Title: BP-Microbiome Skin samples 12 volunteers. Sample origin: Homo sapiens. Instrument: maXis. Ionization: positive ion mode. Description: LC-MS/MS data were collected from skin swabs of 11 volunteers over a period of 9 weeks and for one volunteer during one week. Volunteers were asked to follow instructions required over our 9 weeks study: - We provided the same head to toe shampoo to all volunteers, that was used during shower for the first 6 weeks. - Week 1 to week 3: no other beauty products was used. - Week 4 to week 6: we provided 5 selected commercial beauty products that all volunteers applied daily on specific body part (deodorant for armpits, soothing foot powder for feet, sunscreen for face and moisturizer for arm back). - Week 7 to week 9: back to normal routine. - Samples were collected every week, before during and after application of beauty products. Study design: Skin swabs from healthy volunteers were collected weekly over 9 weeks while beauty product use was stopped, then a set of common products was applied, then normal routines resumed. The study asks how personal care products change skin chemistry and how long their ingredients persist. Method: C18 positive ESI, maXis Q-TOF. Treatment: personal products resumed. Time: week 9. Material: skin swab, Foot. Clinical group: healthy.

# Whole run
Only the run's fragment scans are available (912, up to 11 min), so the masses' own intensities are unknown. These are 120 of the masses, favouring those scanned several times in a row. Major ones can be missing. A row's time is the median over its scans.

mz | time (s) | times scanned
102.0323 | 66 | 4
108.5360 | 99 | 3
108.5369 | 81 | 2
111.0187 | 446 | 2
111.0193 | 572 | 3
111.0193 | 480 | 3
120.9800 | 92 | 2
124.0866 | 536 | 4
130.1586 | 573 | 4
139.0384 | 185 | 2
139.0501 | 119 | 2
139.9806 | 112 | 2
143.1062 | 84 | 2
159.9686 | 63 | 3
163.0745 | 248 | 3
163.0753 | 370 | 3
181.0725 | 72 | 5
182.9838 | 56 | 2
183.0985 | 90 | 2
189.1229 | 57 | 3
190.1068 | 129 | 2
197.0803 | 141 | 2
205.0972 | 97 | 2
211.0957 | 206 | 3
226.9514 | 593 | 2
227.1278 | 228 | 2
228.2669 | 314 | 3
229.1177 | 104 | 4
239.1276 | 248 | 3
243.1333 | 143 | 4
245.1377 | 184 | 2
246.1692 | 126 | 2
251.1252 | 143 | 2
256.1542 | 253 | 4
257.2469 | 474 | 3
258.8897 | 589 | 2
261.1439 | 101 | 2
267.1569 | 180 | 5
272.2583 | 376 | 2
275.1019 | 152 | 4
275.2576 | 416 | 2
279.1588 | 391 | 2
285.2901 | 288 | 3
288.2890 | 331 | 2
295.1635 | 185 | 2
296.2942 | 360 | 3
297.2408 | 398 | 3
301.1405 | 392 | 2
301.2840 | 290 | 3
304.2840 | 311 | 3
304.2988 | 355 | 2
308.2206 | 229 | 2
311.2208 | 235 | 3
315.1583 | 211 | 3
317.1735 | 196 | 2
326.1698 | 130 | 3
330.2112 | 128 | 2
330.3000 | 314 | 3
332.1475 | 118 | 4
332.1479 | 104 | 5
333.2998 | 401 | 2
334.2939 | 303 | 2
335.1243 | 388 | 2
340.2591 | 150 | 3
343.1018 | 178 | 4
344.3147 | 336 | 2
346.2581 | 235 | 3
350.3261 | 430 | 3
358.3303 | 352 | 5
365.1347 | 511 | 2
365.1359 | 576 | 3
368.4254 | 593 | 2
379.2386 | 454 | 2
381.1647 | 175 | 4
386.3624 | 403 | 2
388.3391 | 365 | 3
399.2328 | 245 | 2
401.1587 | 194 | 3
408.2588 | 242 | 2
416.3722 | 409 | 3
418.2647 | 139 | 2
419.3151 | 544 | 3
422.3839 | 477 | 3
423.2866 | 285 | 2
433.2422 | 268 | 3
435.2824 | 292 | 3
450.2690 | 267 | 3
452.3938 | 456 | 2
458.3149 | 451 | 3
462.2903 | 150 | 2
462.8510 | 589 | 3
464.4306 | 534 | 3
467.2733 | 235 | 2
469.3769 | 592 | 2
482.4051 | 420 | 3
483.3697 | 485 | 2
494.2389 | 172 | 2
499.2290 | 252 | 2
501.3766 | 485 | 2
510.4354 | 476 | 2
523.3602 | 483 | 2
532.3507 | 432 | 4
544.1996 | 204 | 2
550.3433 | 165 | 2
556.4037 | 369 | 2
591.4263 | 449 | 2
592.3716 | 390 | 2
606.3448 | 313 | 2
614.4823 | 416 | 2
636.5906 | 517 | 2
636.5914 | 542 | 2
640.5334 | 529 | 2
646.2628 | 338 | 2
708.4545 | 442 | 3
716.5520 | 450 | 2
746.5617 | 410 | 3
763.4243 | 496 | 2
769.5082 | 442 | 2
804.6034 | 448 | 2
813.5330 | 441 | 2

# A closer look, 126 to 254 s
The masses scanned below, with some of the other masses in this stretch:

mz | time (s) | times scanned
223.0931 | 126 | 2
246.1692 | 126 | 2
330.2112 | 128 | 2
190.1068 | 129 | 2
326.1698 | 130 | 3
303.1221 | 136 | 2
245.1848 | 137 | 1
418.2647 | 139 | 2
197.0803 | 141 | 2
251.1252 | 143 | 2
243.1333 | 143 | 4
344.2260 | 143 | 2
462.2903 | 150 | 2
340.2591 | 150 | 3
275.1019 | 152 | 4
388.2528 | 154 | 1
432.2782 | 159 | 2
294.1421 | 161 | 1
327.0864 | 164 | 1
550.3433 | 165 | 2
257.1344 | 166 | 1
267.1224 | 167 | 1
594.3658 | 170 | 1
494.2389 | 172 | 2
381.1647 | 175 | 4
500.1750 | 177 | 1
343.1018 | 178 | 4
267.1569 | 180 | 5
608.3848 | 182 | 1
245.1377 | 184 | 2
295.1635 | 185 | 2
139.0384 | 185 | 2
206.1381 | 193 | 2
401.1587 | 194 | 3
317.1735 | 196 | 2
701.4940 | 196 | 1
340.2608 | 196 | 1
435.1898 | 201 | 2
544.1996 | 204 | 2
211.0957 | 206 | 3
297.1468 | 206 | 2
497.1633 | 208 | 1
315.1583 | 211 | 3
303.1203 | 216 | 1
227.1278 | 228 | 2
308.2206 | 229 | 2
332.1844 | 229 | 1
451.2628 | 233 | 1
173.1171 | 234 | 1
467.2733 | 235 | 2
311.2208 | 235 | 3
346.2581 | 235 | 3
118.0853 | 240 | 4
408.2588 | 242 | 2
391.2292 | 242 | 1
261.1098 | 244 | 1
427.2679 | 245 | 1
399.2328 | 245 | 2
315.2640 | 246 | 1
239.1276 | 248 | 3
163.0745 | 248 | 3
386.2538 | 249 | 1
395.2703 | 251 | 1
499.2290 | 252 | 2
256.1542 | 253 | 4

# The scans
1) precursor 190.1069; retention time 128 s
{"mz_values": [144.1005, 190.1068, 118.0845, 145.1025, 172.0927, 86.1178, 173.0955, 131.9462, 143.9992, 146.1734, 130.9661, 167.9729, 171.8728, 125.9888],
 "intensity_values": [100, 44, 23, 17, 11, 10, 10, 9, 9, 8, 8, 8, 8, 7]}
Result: Losses from the precursor: CH2O2 to 144.1005. Ion formula C8H16NO4+; adduct and structure open. Estimated probability 0.98. Likely class: Carboxylic acids and derivatives. A better scan would help confirm this.

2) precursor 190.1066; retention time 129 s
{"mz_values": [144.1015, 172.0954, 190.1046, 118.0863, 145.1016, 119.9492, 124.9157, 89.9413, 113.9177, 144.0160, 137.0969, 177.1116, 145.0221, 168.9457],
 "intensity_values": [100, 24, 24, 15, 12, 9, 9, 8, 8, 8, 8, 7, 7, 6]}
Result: Peaks explained: 172.0954 C8H14NO3+, 144.1015 C7H14NO2+, 118.0863 C5H12NO2+. Ion formula C8H16NO4+; adduct and structure open. Estimated probability 0.97. Likely class: Carboxylic acids and derivatives.

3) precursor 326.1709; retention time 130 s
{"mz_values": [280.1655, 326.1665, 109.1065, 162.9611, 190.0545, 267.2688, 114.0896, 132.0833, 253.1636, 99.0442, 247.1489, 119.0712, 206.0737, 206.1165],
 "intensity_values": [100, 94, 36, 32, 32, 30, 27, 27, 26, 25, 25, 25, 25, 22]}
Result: Losses from the precursor: CH2O2 to 280.1655.

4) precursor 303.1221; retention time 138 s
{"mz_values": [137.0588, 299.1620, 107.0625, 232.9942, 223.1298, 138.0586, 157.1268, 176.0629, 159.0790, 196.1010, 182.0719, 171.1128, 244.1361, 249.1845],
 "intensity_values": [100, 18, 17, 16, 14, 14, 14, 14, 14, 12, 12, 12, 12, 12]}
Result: Tentative composition C17H19O5+. Some main peaks are unassigned, so the spectrum may be mixed.

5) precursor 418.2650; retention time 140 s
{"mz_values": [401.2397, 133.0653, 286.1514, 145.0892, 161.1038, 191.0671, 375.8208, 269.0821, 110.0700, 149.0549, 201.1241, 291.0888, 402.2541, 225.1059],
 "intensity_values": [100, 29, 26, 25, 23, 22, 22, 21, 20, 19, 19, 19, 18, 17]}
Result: Losses from the precursor: NH3 to 401.2397.

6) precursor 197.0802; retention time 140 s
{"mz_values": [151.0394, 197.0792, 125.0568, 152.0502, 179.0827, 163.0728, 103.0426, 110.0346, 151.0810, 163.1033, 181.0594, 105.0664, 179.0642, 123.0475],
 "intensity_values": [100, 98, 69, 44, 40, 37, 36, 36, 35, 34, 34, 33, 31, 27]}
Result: Losses from the precursor: C2H6O to 151.0394. Tentative composition C10H13O4+. Some main peaks are unassigned, so the spectrum may be mixed.

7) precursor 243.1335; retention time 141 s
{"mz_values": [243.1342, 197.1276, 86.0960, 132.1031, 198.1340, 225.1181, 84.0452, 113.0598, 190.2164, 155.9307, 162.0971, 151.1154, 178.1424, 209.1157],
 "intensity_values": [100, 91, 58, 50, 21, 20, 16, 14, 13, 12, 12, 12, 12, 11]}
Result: C11H19N2O4+; most likely C11H18N2O4 as [M+H]+. No structure assigned. Estimated probability 0.92. Likely class: Carboxylic acids and derivatives.
Candidates for C11H18N2O4 [M+H]+, with the chance of each: Pyroglutamylleucine, CC(C)CC(NC(=O)C1CCC(=O)N1)C(=O)O 0.29; PyroglutamylIsoleucine, CCC(C)C(NC(=O)C1CCC(=O)N1)C(=O)O 0.06; 2-[(5-oxopyrrolidine-2-carbonyl)amino]hexanoic acid, CCCCC(NC(=O)C1CCC(=O)N1)C(=O)O 0.04; none of these 0.61

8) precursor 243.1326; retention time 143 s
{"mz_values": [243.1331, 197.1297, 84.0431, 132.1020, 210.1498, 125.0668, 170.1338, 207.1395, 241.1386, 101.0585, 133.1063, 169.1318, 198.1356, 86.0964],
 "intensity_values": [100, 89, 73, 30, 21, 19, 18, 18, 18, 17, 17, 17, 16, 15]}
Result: Losses from the precursor: C2H2O3 to 169.1318. Tentative composition C11H19N2O4+. Estimated probability 0.68. Likely class: Carboxylic acids and derivatives.
Candidates for C11H18N2O4 [M+H]+, with the chance of each: Pyroglutamylleucine, CC(C)CC(NC(=O)C1CCC(=O)N1)C(=O)O 0.46; none of these 0.54

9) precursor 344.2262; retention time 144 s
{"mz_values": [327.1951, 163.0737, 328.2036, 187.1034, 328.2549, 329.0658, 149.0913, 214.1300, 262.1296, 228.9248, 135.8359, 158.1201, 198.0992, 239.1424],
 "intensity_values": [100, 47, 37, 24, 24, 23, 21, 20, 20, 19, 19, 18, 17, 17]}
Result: Ion formula C14H34NO8+; adduct and structure open. A better scan would help confirm this. Some main peaks are unassigned, so the spectrum may be mixed.

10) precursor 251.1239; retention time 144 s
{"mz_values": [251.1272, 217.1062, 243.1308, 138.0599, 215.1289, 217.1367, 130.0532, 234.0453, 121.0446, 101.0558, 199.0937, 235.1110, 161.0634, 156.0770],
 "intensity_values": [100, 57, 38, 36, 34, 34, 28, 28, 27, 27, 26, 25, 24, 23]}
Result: Tentative composition C12H20NaO4+. A better scan would help confirm this. Some main peaks are unassigned, so the spectrum may be mixed.

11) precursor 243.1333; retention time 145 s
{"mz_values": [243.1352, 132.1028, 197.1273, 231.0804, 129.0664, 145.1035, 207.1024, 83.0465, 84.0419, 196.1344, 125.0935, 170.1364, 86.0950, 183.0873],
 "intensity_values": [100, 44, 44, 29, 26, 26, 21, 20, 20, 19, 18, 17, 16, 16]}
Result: Losses from the precursor: CH2O2 to 197.1273. Tentative composition C11H19N2O4+.

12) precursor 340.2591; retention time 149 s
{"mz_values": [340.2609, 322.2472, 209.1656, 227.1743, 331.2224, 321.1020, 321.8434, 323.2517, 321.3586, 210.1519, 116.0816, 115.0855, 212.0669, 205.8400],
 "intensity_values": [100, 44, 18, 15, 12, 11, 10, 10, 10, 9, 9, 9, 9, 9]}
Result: Losses from the precursor: H2O to 322.2472. Tentative composition C18H34N3O3+. This spectrum alone may not be enough to confirm it.

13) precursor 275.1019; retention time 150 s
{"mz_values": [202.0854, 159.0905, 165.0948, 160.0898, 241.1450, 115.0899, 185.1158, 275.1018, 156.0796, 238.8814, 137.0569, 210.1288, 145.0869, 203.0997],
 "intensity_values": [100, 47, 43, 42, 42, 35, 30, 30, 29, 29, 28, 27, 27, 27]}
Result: Tentative composition C14H15N2O4+. A better scan would help confirm this. Some main peaks are unassigned, so the spectrum may be mixed.

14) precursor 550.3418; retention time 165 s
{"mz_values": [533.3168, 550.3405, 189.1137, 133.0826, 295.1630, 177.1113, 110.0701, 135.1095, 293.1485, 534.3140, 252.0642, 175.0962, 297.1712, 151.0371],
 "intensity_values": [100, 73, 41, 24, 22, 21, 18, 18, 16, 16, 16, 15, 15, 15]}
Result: The ion is best explained as C25H44N9O5+.

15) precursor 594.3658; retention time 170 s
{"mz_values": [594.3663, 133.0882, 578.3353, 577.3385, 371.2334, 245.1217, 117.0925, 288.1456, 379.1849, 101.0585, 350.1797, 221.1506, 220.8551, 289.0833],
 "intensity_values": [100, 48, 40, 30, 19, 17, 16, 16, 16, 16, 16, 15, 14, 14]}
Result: Losses from the precursor: NH3 to 577.3385.

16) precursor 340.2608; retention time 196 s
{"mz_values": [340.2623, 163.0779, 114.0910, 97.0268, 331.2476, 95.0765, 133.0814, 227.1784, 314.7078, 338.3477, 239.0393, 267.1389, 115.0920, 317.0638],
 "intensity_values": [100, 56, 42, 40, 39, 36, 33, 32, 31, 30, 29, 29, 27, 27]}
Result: Tentative composition C18H34N3O3+. This spectrum alone may not be enough to confirm it. Some main peaks are unassigned, so the spectrum may be mixed.

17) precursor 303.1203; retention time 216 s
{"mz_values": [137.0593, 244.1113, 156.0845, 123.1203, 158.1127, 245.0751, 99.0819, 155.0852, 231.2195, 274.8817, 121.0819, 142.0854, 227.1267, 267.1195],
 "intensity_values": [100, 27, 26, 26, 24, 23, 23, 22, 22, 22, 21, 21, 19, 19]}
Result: Tentative composition C17H19O5+. A better scan would help confirm this. Some main peaks are unassigned, so the spectrum may be mixed.

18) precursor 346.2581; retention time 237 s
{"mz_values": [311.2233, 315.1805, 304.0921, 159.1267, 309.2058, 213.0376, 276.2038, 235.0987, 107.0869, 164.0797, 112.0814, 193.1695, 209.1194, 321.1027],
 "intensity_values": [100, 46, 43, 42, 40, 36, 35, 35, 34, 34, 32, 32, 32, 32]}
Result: Tentative composition C18H36NO5+. A better scan would help confirm this. Some main peaks are unassigned, so the spectrum may be mixed.

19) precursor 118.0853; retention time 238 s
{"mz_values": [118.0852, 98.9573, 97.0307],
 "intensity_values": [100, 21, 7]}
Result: Ion formula C5H12NO2+; adduct and structure open. A better scan would help confirm this.

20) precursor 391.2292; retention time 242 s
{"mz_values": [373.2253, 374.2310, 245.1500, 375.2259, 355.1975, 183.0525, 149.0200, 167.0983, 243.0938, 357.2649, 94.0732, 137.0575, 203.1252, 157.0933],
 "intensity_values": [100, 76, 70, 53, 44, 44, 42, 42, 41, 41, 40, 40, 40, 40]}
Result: Tentative composition C20H33F2O5+. A better scan would help confirm this. Some main peaks are unassigned, so the spectrum may be mixed.

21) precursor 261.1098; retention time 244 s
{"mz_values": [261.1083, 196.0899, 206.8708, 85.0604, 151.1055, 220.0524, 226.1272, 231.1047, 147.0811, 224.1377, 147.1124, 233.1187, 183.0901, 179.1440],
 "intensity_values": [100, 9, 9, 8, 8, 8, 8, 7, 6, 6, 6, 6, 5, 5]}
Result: Tentative composition C13H18NaO4+. A better scan would help confirm this.

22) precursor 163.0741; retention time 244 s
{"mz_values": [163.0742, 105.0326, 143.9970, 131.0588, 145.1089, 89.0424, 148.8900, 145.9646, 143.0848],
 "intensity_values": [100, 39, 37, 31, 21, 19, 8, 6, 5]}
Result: Ion formula C10H11O2+; adduct and structure open. A better scan would help confirm this.

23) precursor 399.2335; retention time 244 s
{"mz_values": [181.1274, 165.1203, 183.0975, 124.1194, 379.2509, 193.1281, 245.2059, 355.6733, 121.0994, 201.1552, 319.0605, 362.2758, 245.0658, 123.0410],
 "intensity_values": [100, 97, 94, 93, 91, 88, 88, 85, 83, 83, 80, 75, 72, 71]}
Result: Unassigned.

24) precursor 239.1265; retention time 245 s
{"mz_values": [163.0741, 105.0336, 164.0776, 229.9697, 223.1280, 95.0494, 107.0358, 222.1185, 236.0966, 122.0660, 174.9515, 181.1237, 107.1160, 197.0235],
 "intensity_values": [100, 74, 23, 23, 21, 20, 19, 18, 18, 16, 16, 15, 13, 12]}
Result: C13H19O4+; most likely C13H18O4 as [M+H]+. No structure assigned. Estimated probability 0.93. Likely class: Benzene and substituted derivatives. A better scan would help confirm this.
Candidates for C13H18O4 [M+H]+, with the chance of each: 1-(2-hydroxypropoxy)propan-2-yl benzoate, CC(O)COCC(C)OC(=O)c1ccccc1 0.17; 1-(1-hydroxypropan-2-yloxy)propan-2-yl benzoate, CC(CO)OCC(C)OC(=O)c1ccccc1 0.08; 2-(2-hydroxypropoxy)propyl benzoate, CC(O)COC(C)COC(=O)c1ccccc1 0.08; 3-(3-hydroxypropoxy)propyl benzoate, O=C(OCCCOCCCO)c1ccccc1 0.05; 2-(1-hydroxypropan-2-yloxy)propyl benzoate, CC(CO)OC(C)COC(=O)c1ccccc1 0.04; none of these 0.58

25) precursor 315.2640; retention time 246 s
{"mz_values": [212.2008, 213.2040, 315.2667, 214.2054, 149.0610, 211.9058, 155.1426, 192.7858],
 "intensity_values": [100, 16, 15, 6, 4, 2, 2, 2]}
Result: [M+H]+ of C17H34N2O3; best candidate, uncertain: 2-[3-(decanoylamino)propyl-dimethylazaniumyl]acetate, CCCCCCCCCC(=O)NCCC[N+](C)(C)CC(=O)[O-]. Estimated probability 0.51.
Candidates for C17H34N2O3 [M+H]+, with the chance of each: 2-[3-(decanoylamino)propyl-dimethylazaniumyl]acetate, CCCCCCCCCC(=O)NCCC[N+](C)(C)CC(=O)[O-] 0.51; none of these 0.49

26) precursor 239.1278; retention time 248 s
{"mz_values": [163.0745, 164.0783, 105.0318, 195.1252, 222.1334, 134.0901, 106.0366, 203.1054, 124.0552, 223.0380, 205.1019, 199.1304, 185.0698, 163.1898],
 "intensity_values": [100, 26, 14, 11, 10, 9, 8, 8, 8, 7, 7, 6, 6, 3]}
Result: C13H19O4+; most likely C13H18O4 as [M+H]+. No structure assigned. Estimated probability 0.93. Likely class: Benzene and substituted derivatives. A better scan would help confirm this.
Candidates for C13H18O4 [M+H]+, with the chance of each: 1-(2-hydroxypropoxy)propan-2-yl benzoate, CC(O)COCC(C)OC(=O)c1ccccc1 0.17; 1-(1-hydroxypropan-2-yloxy)propan-2-yl benzoate, CC(CO)OCC(C)OC(=O)c1ccccc1 0.08; 2-(2-hydroxypropoxy)propyl benzoate, CC(O)COC(C)COC(=O)c1ccccc1 0.08; 3-(3-hydroxypropoxy)propyl benzoate, O=C(OCCCOCCCO)c1ccccc1 0.05; 2-(1-hydroxypropan-2-yloxy)propyl benzoate, CC(CO)OC(C)COC(=O)c1ccccc1 0.04; none of these 0.58

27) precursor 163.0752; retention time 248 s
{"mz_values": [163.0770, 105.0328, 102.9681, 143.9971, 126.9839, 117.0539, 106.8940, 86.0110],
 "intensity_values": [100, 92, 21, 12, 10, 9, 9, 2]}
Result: Formula candidates: C10H11O2+ 0.51.

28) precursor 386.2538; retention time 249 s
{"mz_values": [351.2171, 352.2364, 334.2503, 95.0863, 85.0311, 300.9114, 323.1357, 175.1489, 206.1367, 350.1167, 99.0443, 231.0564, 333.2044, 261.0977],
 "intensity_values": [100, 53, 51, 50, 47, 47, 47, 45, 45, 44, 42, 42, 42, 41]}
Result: Losses from the precursor: H2O + NH3 to 351.2171. Tentative composition C20H36NO6+. Estimated probability 0.85.

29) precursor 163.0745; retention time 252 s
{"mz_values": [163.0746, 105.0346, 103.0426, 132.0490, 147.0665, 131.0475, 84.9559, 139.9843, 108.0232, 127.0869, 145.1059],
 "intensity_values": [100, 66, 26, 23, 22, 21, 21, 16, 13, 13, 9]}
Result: Losses from the precursor: CH4O to 131.0475. Ion formula C10H11O2+; adduct and structure open. A better scan would help confirm this.

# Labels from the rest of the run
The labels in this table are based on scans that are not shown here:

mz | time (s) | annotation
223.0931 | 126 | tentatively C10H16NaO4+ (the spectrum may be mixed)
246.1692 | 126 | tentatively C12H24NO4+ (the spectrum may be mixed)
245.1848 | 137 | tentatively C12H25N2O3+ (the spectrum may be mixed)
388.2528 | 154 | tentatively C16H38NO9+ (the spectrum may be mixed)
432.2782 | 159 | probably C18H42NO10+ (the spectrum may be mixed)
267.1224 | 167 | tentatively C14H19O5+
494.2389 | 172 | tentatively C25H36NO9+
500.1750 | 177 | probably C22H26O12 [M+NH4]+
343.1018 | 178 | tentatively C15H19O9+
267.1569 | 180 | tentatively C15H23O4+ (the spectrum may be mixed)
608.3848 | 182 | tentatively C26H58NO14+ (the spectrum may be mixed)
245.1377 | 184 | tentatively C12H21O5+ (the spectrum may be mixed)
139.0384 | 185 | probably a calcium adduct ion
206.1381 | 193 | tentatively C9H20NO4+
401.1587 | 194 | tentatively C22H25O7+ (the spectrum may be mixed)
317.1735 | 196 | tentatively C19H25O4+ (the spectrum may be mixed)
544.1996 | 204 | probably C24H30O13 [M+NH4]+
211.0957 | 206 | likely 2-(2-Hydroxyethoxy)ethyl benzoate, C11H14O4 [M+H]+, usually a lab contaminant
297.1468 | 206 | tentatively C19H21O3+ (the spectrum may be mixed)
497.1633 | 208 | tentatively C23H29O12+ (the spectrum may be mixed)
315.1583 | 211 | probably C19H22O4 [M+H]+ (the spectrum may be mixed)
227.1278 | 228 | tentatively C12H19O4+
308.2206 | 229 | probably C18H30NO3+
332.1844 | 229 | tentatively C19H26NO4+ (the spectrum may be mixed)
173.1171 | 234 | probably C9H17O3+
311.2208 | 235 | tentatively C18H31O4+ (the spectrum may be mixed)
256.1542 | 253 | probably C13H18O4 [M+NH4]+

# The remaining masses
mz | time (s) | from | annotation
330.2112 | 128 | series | likely an ethoxylated polymer, in a series with steps of C2H4O
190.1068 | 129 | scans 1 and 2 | probably C8H16NO4+
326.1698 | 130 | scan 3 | unassigned
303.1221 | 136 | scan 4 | tentatively C17H19O5+ (the spectrum may be mixed)
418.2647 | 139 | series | likely an ethoxylated polymer, in a series with steps of C2H4O
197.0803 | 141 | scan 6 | tentatively C10H13O4+ (the spectrum may be mixed)
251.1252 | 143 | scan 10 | tentatively C12H20NaO4+ (the spectrum may be mixed)
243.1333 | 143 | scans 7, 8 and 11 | probably C11H18N2O4 [M+H]+
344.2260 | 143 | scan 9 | probably C14H34NO8+ (the spectrum may be mixed)
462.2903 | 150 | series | likely an ethoxylated polymer, in a series with steps of C2H4O
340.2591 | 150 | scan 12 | tentatively C18H34N3O3+
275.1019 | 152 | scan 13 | tentatively C14H15N2O4+ (the spectrum may be mixed)
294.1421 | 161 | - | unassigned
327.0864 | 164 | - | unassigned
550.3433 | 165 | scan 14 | C25H44N9O5+
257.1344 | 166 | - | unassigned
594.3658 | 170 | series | likely an ethoxylated polymer, in a series with steps of C2H4O
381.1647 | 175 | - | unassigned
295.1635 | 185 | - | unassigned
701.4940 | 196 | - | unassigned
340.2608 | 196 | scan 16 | tentatively C18H34N3O3+ (the spectrum may be mixed)
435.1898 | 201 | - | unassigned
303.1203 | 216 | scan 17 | tentatively C17H19O5+ (the spectrum may be mixed)
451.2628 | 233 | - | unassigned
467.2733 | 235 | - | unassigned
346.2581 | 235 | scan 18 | tentatively C18H36NO5+ (the spectrum may be mixed)
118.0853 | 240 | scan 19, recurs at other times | probably C5H12NO2+ (perhaps background, or a peak's tail)
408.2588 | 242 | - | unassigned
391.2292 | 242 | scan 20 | tentatively C20H33F2O5+ (the spectrum may be mixed)
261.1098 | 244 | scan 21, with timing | probably [M+Na]+ of the molecule that gives 239.1276 (C13H18O4)
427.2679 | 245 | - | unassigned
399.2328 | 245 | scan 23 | unassigned
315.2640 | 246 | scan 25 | tentatively 2-[3-(decanoylamino)propyl-dimethylazaniumyl]acetate, C17H34N2O3 [M+H]+, usually a lab contaminant
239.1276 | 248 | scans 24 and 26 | probably C13H18O4 [M+H]+
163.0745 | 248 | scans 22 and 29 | probably C10H11O2+
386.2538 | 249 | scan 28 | tentatively C20H36NO6+
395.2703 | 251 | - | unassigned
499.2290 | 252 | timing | probably [2M+Na]+ of the molecule that gives 239.1276 (C13H18O4)

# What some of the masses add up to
- At 248 s, 3 masses probably come from one molecule, C13H18O4: 239.1276 [M+H]+, 261.1098 [M+Na]+ and 499.2290 [2M+Na]+.